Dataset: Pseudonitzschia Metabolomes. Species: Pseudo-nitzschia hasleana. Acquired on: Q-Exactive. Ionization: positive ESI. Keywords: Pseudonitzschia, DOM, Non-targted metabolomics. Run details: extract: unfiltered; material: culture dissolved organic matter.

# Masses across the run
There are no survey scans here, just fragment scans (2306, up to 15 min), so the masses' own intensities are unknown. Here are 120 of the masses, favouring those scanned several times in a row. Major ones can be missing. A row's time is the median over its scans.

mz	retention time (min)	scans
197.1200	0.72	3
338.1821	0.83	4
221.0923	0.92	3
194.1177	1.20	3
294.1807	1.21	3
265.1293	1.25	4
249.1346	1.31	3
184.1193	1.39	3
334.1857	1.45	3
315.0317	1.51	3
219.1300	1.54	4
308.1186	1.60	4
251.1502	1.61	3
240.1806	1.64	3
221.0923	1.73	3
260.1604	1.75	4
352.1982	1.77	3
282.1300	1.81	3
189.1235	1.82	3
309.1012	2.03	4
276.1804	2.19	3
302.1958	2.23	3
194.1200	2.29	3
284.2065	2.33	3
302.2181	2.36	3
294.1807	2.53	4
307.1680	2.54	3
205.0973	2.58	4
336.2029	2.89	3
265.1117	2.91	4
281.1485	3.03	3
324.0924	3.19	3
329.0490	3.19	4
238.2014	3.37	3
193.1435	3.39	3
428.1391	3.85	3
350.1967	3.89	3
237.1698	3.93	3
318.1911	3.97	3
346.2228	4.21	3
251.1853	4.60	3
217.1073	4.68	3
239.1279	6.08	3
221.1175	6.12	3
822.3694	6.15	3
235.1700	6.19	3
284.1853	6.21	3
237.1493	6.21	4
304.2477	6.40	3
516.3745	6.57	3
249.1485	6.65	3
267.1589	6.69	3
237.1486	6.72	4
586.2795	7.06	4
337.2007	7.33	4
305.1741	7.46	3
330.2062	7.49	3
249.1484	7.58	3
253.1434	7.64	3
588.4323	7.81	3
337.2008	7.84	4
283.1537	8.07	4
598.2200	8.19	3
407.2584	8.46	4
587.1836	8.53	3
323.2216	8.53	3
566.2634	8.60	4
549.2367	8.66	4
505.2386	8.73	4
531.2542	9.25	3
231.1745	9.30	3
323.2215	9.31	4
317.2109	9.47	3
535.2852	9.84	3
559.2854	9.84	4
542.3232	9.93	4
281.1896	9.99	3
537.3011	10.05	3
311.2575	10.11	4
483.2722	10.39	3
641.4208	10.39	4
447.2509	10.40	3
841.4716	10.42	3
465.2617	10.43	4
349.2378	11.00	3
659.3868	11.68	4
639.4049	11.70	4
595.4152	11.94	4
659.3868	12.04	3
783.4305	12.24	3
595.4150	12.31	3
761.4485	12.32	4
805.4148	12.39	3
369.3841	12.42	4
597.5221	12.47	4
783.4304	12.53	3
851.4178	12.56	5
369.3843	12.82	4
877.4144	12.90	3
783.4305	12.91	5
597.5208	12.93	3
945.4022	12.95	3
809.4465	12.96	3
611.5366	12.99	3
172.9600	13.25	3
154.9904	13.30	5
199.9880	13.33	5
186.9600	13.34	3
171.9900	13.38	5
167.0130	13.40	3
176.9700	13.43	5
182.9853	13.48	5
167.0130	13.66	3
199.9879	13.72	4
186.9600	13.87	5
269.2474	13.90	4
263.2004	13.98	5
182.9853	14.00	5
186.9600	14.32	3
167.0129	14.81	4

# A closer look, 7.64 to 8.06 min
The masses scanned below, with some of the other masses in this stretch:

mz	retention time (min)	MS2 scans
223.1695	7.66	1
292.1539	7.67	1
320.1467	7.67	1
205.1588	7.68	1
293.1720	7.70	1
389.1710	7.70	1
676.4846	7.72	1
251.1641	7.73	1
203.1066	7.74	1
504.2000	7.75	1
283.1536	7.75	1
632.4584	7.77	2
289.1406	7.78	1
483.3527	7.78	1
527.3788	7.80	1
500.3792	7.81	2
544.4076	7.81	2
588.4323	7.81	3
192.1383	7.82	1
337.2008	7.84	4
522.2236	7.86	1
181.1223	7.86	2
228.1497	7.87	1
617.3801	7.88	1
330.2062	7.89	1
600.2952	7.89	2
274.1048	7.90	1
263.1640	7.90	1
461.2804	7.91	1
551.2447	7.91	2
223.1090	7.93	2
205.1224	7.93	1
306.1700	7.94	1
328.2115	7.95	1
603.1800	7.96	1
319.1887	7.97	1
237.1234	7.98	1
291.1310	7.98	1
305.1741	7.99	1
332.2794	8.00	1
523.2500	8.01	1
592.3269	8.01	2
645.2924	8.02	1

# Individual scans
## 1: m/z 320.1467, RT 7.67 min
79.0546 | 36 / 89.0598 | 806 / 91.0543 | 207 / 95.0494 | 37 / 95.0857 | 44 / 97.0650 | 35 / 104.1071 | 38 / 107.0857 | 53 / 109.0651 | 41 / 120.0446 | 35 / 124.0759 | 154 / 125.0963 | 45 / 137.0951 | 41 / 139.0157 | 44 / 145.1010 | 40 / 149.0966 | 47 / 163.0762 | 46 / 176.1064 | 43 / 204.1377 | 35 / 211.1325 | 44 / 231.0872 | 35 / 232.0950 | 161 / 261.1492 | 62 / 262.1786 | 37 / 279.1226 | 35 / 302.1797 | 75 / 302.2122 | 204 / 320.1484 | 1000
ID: Best ion formula, uncertain: C15H23NNaO5+.
Peak assignments:
m/z 79.0546 C6H7+
m/z 89.0598 C4H9O2+
m/z 91.0543 C7H7+
m/z 95.0494 C6H7O+
m/z 95.0857 C7H11+
m/z 97.0650 C6H9O+
m/z 104.1071 C5H14NO+
m/z 107.0857 C8H11+
m/z 109.0651 C7H9O+
m/z 120.0446 C7H6NO+
m/z 124.0759 C7H10NO+
m/z 125.0963 C8H13O+
m/z 145.1010 C11H13+
m/z 149.0966 C10H13O+
m/z 163.0762 C10H11O2+
m/z 176.1064 C11H14NO+
m/z 204.1377 C13H18NO+
m/z 211.1325 C12H19O3+
m/z 232.0950 C11H15NNaO3+
m/z 279.1226 C15H19O5+
m/z 320.1484 precursor

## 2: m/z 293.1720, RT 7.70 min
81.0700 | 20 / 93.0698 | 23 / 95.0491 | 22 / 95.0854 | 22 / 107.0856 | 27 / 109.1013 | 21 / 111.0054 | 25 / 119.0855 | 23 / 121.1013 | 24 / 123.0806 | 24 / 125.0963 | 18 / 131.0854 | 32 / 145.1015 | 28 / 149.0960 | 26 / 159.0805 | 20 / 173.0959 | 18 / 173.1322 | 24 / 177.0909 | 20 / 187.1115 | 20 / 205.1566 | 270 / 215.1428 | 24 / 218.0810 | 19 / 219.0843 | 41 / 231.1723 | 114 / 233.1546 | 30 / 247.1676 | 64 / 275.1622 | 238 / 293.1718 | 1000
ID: Likely formula C15H26O4 ([M+Na]+, ion C15H26NaO4+).
Peak assignments:
m/z 81.0700 C6H9+
m/z 93.0698 C7H9+
m/z 95.0491 C6H7O+
m/z 95.0854 C7H11+
m/z 107.0856 C8H11+
m/z 109.1013 C8H13+
m/z 111.0054 C3H4NaO3+
m/z 119.0855 C9H11+
m/z 121.1013 C9H13+
m/z 123.0806 C8H11O+
m/z 125.0963 C8H13O+
m/z 131.0854 C10H11+
m/z 145.1015 C11H13+
m/z 149.0960 C10H13O+
m/z 159.0805 C11H11O+
m/z 173.0959 C12H13O+
m/z 173.1322 C13H17+
m/z 187.1115 C13H15O+
m/z 205.1566 C12H22NaO+
m/z 215.1428 C15H19O+
m/z 231.1723 C14H24NaO+
m/z 233.1546 C15H21O2+
m/z 247.1676 C14H24NaO2+
m/z 275.1622 C15H24NaO3+
m/z 293.1718 precursor

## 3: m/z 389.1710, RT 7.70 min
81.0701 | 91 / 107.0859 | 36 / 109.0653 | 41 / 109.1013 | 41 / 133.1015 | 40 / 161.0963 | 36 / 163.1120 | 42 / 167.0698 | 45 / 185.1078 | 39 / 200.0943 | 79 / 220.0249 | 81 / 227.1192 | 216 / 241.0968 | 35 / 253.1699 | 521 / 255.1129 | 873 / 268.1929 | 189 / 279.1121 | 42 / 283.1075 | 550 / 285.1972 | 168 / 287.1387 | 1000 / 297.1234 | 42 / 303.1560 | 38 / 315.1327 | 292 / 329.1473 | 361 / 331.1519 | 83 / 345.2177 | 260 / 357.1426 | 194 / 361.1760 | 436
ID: Tentatively COC(=O)CCc1c(-c2[nH]c(C=O)c(C)c2CCC(=O)OC)[nH]c(C=O)c1C or a related isomer (C20H24N2O6, [M+H]+).
Possible structures for C20H24N2O6 [M+H]+ (probability):
COC(=O)CCc1c(-c2[nH]c(C=O)c(C)c2CCC(=O)OC)[nH]c(C=O)c1C (0.10)
COC(=O)CCc1c(C=O)[nH]c(-c2[nH]c(C=O)c(CCC(=O)OC)c2C)c1C (0.09)
none of these (0.81)
Peak assignments:
m/z 81.0701 C6H9+
m/z 109.0653 C7H9O+
m/z 109.1013 C8H13+
m/z 133.1015 C10H13+
m/z 163.1120 C11H15O+
m/z 167.0698 C9H11O3+
m/z 220.0249 C10H6NO5+
m/z 253.1699 C17H21N2+
m/z 255.1129 C15H15N2O2+
m/z 279.1121 C17H15N2O2+
m/z 283.1075 C16H15N2O3+
m/z 287.1387 C16H19N2O3+
m/z 297.1234 C17H17N2O3+
m/z 361.1760 C19H25N2O5+

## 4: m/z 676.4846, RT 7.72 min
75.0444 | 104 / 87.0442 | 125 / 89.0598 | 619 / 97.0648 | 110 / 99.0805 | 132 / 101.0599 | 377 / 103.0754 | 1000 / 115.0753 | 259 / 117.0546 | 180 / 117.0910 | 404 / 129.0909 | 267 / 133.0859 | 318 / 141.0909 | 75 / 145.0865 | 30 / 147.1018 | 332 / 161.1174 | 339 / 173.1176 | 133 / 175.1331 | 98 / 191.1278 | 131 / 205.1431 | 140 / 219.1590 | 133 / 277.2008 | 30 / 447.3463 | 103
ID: Likely formula C32H66O13 ([M+NH4]+, ion C32H70NO13+).
Peak assignments:
m/z 75.0444 C3H7O2+
m/z 87.0442 C4H7O2+
m/z 89.0598 C4H9O2+
m/z 97.0648 C6H9O+
m/z 99.0805 C6H11O+
m/z 101.0599 C5H9O2+
m/z 103.0754 C5H11O2+
m/z 115.0753 C6H11O2+
m/z 117.0546 C5H9O3+
m/z 117.0910 C6H13O2+
m/z 129.0909 C7H13O2+
m/z 133.0859 C6H13O3+
m/z 141.0909 C8H13O2+
m/z 147.1018 C7H15O3+
m/z 161.1174 C8H17O3+
m/z 173.1176 C9H17O3+
m/z 175.1331 C9H19O3+
m/z 191.1278 C9H19O4+
m/z 205.1431 C10H21O4+
m/z 219.1590 C11H23O4+

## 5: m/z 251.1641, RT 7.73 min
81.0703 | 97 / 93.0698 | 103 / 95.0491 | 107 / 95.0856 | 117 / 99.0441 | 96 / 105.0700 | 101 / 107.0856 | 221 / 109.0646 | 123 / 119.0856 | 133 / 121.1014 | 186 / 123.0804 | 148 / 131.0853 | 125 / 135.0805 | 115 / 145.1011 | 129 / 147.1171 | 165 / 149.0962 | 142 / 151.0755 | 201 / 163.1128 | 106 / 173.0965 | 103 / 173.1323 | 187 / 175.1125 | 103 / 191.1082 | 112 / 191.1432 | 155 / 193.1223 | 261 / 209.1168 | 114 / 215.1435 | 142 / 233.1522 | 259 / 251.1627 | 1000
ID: Precursor loses 2 H2O to 215.1435, C3H6 to 209.1168, C2H4O2 to 191.1432. Low-mass fragments fit 173.1323 C13H17+, 149.0962 C10H13O+, 147.1171 C11H15+, 145.1011 C11H13+, 135.0805 C9H11O+, 131.0853 C10H11+, 123.0804 C8H11O+, 121.1014 C9H13+, 119.0856 C9H11+, 107.0856 C8H11+, 105.0700 C8H9+, 99.0441 C5H7O2+, 95.0856 C7H11+, 95.0491 C6H7O+, 93.0698 C7H9+, 81.0703 C6H9+.

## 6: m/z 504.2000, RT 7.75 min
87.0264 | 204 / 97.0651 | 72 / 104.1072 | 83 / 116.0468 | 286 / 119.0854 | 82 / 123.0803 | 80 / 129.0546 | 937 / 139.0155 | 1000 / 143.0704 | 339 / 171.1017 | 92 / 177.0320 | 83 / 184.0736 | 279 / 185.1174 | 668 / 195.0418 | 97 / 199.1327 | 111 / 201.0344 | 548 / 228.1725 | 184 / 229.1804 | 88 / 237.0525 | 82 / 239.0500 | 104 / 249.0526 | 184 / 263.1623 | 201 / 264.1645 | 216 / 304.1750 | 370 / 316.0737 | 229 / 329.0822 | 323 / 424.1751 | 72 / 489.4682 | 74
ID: Low-mass fragments fit 171.1017 C9H15O3+, 143.0704 C7H11O3+, 129.0546 C6H9O3+, 119.0854 C9H11+, 104.1072 C5H14NO+, 97.0651 C6H9O+.

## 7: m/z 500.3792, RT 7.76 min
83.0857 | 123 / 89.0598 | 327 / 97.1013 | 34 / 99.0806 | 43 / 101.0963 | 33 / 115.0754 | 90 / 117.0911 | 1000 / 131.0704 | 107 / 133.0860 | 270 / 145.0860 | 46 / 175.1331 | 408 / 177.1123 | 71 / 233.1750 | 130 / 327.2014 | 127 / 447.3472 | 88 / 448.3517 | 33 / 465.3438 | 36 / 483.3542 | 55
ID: [M+NH4]+ of C24H50O9; probably PPG (8), CC(O)COC(C)COC(C)COC(C)COC(C)COC(C)COC(C)COC(C)CO or a near isomer. Class: Organooxygen compounds.
Possible structures for C24H50O9 [M+NH4]+ (probability):
PPG (8), CC(O)COC(C)COC(C)COC(C)COC(C)COC(C)COC(C)COC(C)CO (0.46)
CC(O)COC(C)COC(C)COC(C)COCC(C)OCC(C)OCC(C)OCC(C)O (0.11)
OCCCOCCCOCCCOCCCOCCCOCCCOCCCOCCCO (0.07)
none of these (0.36)
Peak assignments:
m/z 83.0857 C6H11+
m/z 89.0598 C4H9O2+
m/z 99.0806 C6H11O+
m/z 115.0754 C6H11O2+
m/z 117.0911 C6H13O2+
m/z 131.0704 C6H11O3+
m/z 133.0860 C6H13O3+
m/z 145.0860 C7H13O3+
m/z 175.1331 C9H19O3+
m/z 177.1123 C8H17O4+
m/z 233.1750 C12H25O4+
m/z 327.2014 C14H31O8+
m/z 483.3542 C24H51O9+

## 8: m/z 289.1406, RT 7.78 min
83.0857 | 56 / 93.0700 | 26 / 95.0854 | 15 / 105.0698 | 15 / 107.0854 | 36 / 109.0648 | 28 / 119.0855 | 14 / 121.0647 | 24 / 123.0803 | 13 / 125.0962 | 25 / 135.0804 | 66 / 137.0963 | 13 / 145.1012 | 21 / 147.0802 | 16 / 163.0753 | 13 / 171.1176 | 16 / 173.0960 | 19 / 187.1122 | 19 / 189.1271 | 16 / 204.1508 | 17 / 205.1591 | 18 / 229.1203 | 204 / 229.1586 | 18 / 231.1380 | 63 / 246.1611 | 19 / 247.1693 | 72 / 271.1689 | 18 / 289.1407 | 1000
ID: Best ion formula, uncertain: C15H22NaO4+. This ion alone may not settle the call.
Peak assignments:
m/z 83.0857 C6H11+
m/z 93.0700 C7H9+
m/z 95.0854 C7H11+
m/z 105.0698 C8H9+
m/z 107.0854 C8H11+
m/z 109.0648 C7H9O+
m/z 119.0855 C9H11+
m/z 121.0647 C8H9O+
m/z 123.0803 C8H11O+
m/z 125.0962 C8H13O+
m/z 135.0804 C9H11O+
m/z 137.0963 C9H13O+
m/z 145.1012 C11H13+
m/z 147.0802 C10H11O+
m/z 163.0753 C10H11O2+
m/z 171.1176 C13H15+
m/z 173.0960 C12H13O+
m/z 187.1122 C13H15O+
m/z 189.1271 C13H17O+
m/z 205.1591 C14H21O+
m/z 229.1203 C13H18NaO2+
m/z 231.1380 C15H19O2+
m/z 289.1407 precursor

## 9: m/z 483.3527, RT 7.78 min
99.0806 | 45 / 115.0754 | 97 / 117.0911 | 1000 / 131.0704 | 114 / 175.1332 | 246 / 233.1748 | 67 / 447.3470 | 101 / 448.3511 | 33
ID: Elutes with scan 7, and together they fit one molecule, C24H50O9, as [M+NH4]+ there and [M+H]+ here. [M+H]+ of C24H50O9; best candidate, uncertain: PPG (8), CC(O)COC(C)COC(C)COC(C)COC(C)COC(C)COC(C)COC(C)CO. Class: Organooxygen compounds.
Possible structures for C24H50O9 [M+H]+ (probability):
PPG (8), CC(O)COC(C)COC(C)COC(C)COC(C)COC(C)COC(C)COC(C)CO (0.60)
CC(O)COC(C)COC(C)COC(C)COCC(C)OCC(C)OCC(C)OCC(C)O (0.06)
OCCCOCCCOCCCOCCCOCCCOCCCOCCCOCCCO (0.06)
none of these (0.28)
Peak assignments:
m/z 99.0806 C6H11O+
m/z 115.0754 C6H11O2+
m/z 117.0911 C6H13O2+
m/z 131.0704 C6H11O3+
m/z 175.1332 C9H19O3+
m/z 233.1748 C12H25O4+

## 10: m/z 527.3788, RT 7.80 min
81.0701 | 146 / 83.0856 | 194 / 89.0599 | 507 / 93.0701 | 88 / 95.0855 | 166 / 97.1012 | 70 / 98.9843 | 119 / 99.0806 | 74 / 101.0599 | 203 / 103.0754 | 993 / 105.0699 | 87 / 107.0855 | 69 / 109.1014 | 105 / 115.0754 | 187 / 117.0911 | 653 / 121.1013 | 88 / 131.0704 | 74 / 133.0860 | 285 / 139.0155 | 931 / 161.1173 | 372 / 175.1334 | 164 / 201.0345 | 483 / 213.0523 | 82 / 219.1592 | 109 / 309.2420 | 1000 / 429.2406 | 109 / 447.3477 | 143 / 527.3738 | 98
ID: Likely formula C26H54O10 ([M+H]+, ion C26H55O10+).
Peak assignments:
m/z 81.0701 C6H9+
m/z 83.0856 C6H11+
m/z 89.0599 C4H9O2+
m/z 93.0701 C7H9+
m/z 95.0855 C7H11+
m/z 97.1012 C7H13+
m/z 99.0806 C6H11O+
m/z 101.0599 C5H9O2+
m/z 103.0754 C5H11O2+
m/z 105.0699 C8H9+
m/z 107.0855 C8H11+
m/z 109.1014 C8H13+
m/z 115.0754 C6H11O2+
m/z 117.0911 C6H13O2+
m/z 121.1013 C9H13+
m/z 131.0704 C6H11O3+
m/z 133.0860 C6H13O3+
m/z 161.1173 C8H17O3+
m/z 175.1334 C9H19O3+
m/z 219.1592 C11H23O4+
m/z 527.3738 precursor

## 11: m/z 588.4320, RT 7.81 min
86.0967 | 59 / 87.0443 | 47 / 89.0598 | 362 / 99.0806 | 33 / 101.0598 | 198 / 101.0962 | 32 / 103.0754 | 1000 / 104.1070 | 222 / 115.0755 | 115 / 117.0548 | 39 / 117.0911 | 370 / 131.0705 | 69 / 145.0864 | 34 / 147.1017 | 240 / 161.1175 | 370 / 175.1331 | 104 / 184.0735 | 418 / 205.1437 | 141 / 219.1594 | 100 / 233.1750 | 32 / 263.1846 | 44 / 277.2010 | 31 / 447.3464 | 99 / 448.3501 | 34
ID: Low-mass fragments fit 161.1175 C8H17O3+, 147.1017 C7H15O3+, 131.0705 C6H11O3+, 117.0911 C6H13O2+, 115.0755 C6H11O2+, 104.1070 C5H14NO+, 103.0754 C5H11O2+, 101.0598 C5H9O2+, 89.0598 C4H9O2+, 86.0967 C5H12N+. Often a marker: 104.1070 (choline), 89.0598 (polyethylene glycol unit); isomers are possible.

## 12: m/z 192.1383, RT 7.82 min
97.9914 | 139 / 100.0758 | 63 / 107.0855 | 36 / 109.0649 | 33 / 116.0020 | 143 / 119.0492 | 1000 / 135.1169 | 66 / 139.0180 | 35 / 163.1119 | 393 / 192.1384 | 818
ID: Composition C12H18NO+; not identified further. Class: Benzene and substituted derivatives. A better scan would help confirm this.
Peak assignments:
m/z 100.0758 C5H10NO+
m/z 119.0492 C8H7O+
m/z 135.1169 C10H15+
m/z 163.1119 C11H15O+
m/z 192.1384 precursor

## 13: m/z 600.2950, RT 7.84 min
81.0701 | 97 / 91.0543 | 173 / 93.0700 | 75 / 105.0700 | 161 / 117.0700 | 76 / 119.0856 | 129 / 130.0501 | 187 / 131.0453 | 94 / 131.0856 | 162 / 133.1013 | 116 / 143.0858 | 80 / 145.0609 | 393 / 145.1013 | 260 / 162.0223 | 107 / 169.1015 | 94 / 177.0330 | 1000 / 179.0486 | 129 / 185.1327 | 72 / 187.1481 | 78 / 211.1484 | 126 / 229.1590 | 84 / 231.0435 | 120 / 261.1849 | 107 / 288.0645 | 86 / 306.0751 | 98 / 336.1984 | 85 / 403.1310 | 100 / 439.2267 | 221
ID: Low-mass fragments fit 169.1015 C13H13+, 145.1013 C11H13+, 145.0609 C5H9N2O3+, 143.0858 C11H11+, 133.1013 C10H13+, 131.0856 C10H11+, 130.0501 C5H8NO3+, 119.0856 C9H11+, 117.0700 C9H9+, 105.0700 C8H9+, 93.0700 C7H9+, 91.0543 C7H7+, 81.0701 C6H9+. Often a marker: 91.0543 (benzyl or tropylium); isomers are possible. Candidate ion formulas, none certain: C28H46N3O9S+, score 0.27.

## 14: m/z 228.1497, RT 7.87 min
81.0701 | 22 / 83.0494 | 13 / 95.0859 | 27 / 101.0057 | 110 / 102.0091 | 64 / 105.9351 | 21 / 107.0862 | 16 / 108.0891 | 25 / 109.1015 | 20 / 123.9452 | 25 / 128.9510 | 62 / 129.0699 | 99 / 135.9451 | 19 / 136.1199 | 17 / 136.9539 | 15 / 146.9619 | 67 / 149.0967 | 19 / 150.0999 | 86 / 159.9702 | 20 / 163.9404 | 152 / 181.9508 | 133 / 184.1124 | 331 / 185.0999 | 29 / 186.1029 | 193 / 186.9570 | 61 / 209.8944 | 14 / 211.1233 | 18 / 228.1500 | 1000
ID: Best ion formula, uncertain: C14H18N3+. A better scan would help confirm this.
Possible structures for C14H14N2 [M+NH4]+ (probability):
CC(C#N)C1CCC(C#N)c2ccccc21 (0.17)
none of these (0.83)
Peak assignments:
m/z 81.0701 C6H9+
m/z 95.0859 C7H11+
m/z 107.0862 C8H11+
m/z 109.1015 C8H13+
m/z 129.0699 C10H9+
m/z 184.1124 C13H14N+
m/z 186.1029 C11H12N3+
m/z 211.1233 C14H15N2+
m/z 228.1500 precursor

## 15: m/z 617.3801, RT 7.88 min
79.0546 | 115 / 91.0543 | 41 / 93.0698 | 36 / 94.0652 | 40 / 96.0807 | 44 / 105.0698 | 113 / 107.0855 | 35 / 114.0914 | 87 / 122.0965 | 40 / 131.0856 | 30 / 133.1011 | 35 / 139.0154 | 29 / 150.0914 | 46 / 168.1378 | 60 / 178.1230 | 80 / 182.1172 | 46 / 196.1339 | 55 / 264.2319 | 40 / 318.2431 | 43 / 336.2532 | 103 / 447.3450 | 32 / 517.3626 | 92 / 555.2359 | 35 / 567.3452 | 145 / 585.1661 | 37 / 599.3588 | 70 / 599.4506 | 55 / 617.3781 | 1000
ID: Low-mass fragments fit 150.0914 C9H12NO+, 133.1011 C10H13+, 131.0856 C10H11+, 122.0965 C8H12N+, 114.0914 C6H12NO+, 107.0855 C8H11+, 105.0698 C8H9+, 96.0807 C6H10N+, 94.0652 C6H8N+, 93.0698 C7H9+, 91.0543 C7H7+, 79.0546 C6H7+. Often a marker: 91.0543 (benzyl or tropylium); isomers are possible. Candidate ion formulas, none certain: C34H53N2O8+, score 0.19.

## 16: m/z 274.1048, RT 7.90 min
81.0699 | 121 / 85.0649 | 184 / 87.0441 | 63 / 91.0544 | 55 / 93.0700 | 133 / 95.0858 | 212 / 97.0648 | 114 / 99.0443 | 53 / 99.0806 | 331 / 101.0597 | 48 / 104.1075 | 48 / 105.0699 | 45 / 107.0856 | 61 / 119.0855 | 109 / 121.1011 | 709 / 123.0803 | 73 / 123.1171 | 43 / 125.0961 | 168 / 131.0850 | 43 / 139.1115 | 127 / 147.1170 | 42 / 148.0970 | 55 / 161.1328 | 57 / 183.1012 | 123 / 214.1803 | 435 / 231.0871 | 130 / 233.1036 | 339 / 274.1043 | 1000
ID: Best ion formula, uncertain: C13H17NNaO4+.
Peak assignments:
m/z 81.0699 C6H9+
m/z 85.0649 C5H9O+
m/z 87.0441 C4H7O2+
m/z 91.0544 C7H7+
m/z 93.0700 C7H9+
m/z 95.0858 C7H11+
m/z 97.0648 C6H9O+
m/z 99.0443 C5H7O2+
m/z 99.0806 C6H11O+
m/z 101.0597 C5H9O2+
m/z 104.1075 C5H14NO+
m/z 105.0699 C8H9+
m/z 107.0856 C8H11+
m/z 119.0855 C9H11+
m/z 121.1011 C9H13+
m/z 123.0803 C8H11O+
m/z 123.1171 C9H15+
m/z 125.0961 C8H13O+
m/z 131.0850 C10H11+
m/z 139.1115 C9H15O+
m/z 147.1170 C11H15+
m/z 148.0970 C6H14NO3+
m/z 161.1328 C12H17+
m/z 183.1012 C10H15O3+
m/z 231.0871 C11H14NNaO3+•
m/z 274.1043 precursor

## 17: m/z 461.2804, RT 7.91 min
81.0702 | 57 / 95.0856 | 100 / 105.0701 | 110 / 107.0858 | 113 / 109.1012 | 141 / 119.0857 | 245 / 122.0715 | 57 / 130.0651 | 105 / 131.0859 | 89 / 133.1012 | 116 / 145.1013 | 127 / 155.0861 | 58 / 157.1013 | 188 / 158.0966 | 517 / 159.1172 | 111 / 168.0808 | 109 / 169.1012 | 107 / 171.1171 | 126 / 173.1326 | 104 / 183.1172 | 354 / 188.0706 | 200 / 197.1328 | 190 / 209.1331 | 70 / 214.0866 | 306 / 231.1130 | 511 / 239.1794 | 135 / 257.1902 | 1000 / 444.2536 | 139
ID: Precursor loses NH3 to 444.2536. Candidate ion formulas, none certain: C29H37N2O3+, score 0.81. If right, neutral C29H36N2O3, [M+H]+. If C29H37N2O3+: assigned product ions: 444.2536 C29H34NO3+, 257.1902 C18H25O+, 239.1794 C18H23+, 231.1130 C13H15N2O2+, 214.0866 C13H12NO2+, 209.1331 C16H17+, 197.1328 C15H17+, 188.0706 C11H10NO2+, 183.1172 C14H15+, 173.1326 C13H17+, 171.1171 C13H15+, 169.1012 C13H13+, 168.0808 C12H10N+, 159.1172 C12H15+, 158.0966 C11H12N+, 157.1013 C12H13+, 155.0861 C12H11+, 145.1013 C11H13+, 133.1012 C10H13+, 131.0859 C10H11+, 130.0651 C9H8N+, 119.0857 C9H11+, 109.1012 C8H13+, 107.0858 C8H11+, 105.0701 C8H9+, 95.0856 C7H11+, 81.0702 C6H9+.

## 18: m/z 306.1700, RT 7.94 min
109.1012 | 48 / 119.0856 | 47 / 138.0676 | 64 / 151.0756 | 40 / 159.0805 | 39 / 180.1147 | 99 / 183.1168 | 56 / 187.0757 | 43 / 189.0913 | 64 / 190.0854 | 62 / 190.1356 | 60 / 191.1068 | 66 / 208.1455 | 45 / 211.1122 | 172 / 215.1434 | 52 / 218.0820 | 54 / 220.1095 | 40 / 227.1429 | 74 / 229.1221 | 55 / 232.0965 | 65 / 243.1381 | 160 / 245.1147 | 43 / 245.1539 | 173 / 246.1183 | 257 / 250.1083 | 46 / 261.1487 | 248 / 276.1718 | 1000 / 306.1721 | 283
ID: Precursor loses CH3NO to 261.1487. Candidate ion formulas, none certain: C17H24NO4+, score 0.75. If C17H24NO4+: peaks explained: 261.1487 C16H21O3+, 250.1083 C13H16NO4+, 245.1539 C16H21O2+, 243.1381 C16H19O2+, 232.0965 C13H14NO3+, 229.1221 C15H17O2+, 227.1429 C16H19O+, 218.0820 C12H12NO3+, 215.1434 C15H19O+, 211.1122 C15H15O+, 191.1068 C12H15O2+, 189.0913 C12H13O2+, 187.0757 C12H11O2+, 183.1168 C14H15+, 119.0856 C9H11+, 109.1012 C8H13+.

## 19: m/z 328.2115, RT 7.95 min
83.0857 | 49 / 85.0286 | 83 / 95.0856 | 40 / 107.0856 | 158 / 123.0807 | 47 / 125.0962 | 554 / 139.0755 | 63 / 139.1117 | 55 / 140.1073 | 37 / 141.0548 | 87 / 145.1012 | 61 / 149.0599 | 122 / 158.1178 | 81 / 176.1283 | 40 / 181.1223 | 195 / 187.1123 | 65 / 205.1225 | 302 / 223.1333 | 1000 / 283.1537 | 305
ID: Likely formula C17H26O5 ([M+NH4]+, ion C17H30NO5+).
Peak assignments:
m/z 83.0857 C6H11+
m/z 85.0286 C4H5O2+
m/z 107.0856 C8H11+
m/z 123.0807 C8H11O+
m/z 125.0962 C8H13O+
m/z 139.0755 C8H11O2+
m/z 139.1117 C9H15O+
m/z 141.0548 C7H9O3+
m/z 145.1012 C11H13+
m/z 149.0599 C9H9O2+
m/z 158.1178 C8H16NO2+
m/z 176.1283 C8H18NO3+
m/z 181.1223 C11H17O2+
m/z 223.1333 C13H19O3+
m/z 283.1537 C15H23O5+

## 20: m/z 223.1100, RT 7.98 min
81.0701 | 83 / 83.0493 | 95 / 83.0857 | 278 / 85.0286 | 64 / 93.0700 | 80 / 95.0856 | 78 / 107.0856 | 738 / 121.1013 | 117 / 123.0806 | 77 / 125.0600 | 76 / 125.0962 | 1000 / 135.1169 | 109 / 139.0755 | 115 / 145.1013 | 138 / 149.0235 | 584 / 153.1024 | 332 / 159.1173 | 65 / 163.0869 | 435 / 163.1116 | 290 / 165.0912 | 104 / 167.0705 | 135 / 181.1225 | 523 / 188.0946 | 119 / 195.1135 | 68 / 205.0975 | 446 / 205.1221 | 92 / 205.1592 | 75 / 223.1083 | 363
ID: Likely formula C11H14N2O3 ([M+H]+, ion C11H15N2O3+).
Peak assignments:
m/z 81.0701 C6H9+
m/z 83.0493 C5H7O+
m/z 83.0857 C6H11+
m/z 85.0286 C4H5O2+
m/z 93.0700 C7H9+
m/z 95.0856 C7H11+
m/z 107.0856 C8H11+
m/z 121.1013 C9H13+
m/z 123.0806 C8H11O+
m/z 125.0600 C7H9O2+
m/z 125.0962 C8H13O+
m/z 135.1169 C10H15+
m/z 139.0755 C8H11O2+
m/z 149.0235 C8H5O3+
m/z 153.1024 C8H13N2O+
m/z 163.0869 C9H11N2O+
m/z 167.0705 C9H11O3+
m/z 188.0946 C11H12N2O+•
m/z 195.1135 C10H15N2O2+
m/z 205.0975 C11H13N2O2+
m/z 223.1083 precursor

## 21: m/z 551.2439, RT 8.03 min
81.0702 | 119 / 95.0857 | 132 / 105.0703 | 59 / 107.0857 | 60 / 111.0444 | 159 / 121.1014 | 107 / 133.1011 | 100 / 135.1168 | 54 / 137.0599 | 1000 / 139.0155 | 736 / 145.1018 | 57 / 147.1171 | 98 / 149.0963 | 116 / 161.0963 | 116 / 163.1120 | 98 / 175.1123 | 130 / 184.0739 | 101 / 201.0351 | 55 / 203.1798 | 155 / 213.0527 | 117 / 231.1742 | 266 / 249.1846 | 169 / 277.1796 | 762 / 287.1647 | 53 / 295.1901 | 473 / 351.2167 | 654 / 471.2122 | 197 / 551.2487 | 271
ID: Low-mass fragments fit 163.1120 C11H15O+, 149.0963 C10H13O+, 147.1171 C11H15+, 145.1018 C11H13+, 135.1168 C10H15+, 133.1011 C10H13+, 121.1014 C9H13+, 111.0444 C6H7O2+, 107.0857 C8H11+, 105.0703 C8H9+, 95.0857 C7H11+, 81.0702 C6H9+.

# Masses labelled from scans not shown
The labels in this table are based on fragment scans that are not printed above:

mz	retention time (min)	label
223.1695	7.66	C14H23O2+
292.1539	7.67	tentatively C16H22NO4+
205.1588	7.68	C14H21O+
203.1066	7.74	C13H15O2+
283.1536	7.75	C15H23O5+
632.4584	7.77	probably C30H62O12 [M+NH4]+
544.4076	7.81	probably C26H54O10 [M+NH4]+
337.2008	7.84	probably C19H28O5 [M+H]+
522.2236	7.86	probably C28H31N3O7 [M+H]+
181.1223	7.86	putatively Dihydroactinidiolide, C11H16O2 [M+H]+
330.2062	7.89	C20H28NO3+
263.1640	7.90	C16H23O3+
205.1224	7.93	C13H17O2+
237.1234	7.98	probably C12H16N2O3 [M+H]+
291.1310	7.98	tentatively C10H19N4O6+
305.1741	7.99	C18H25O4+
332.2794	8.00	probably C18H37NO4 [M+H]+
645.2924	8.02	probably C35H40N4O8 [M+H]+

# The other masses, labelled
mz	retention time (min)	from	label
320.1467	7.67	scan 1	tentatively C15H23NNaO5+
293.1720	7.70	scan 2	probably C15H26O4 [M+Na]+
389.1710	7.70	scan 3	tentatively COC(=O)CCc1c(-c2[nH]c(C=O)c(C)c2CCC(=O)OC)[nH]c(C=O)c1C or an isomer, C20H24N2O6 [M+H]+
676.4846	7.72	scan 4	probably C32H66O13 [M+NH4]+
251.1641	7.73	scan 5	no label
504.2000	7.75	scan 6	no label
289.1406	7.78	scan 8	tentatively C15H22NaO4+
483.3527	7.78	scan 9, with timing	probably [M+H]+ of the molecule that gives 500.3792 (likely PPG (8) or an isomer), usually a lab contaminant
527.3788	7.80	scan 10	probably C26H54O10 [M+H]+
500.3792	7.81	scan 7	likely PPG (8) or an isomer, C24H50O9 [M+NH4]+, usually a lab contaminant
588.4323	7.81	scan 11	no label
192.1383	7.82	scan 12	probably C12H18NO+
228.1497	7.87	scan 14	tentatively C14H18N3+
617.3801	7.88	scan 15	no label
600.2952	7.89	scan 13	no label
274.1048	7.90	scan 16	tentatively C13H17NNaO4+
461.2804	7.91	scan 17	no label
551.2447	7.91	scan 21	no label
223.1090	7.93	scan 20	probably C11H14N2O3 [M+H]+
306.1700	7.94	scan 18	no label
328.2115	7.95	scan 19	probably C17H26O5 [M+NH4]+
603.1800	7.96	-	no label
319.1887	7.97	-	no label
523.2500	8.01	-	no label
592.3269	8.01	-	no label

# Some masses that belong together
- At 7.81 min, 2 masses probably come from one molecule, likely PPG (8) or an isomer (C24H50O9), usually a lab contaminant: 500.3792 [M+NH4]+ and 483.3527 [M+H]+.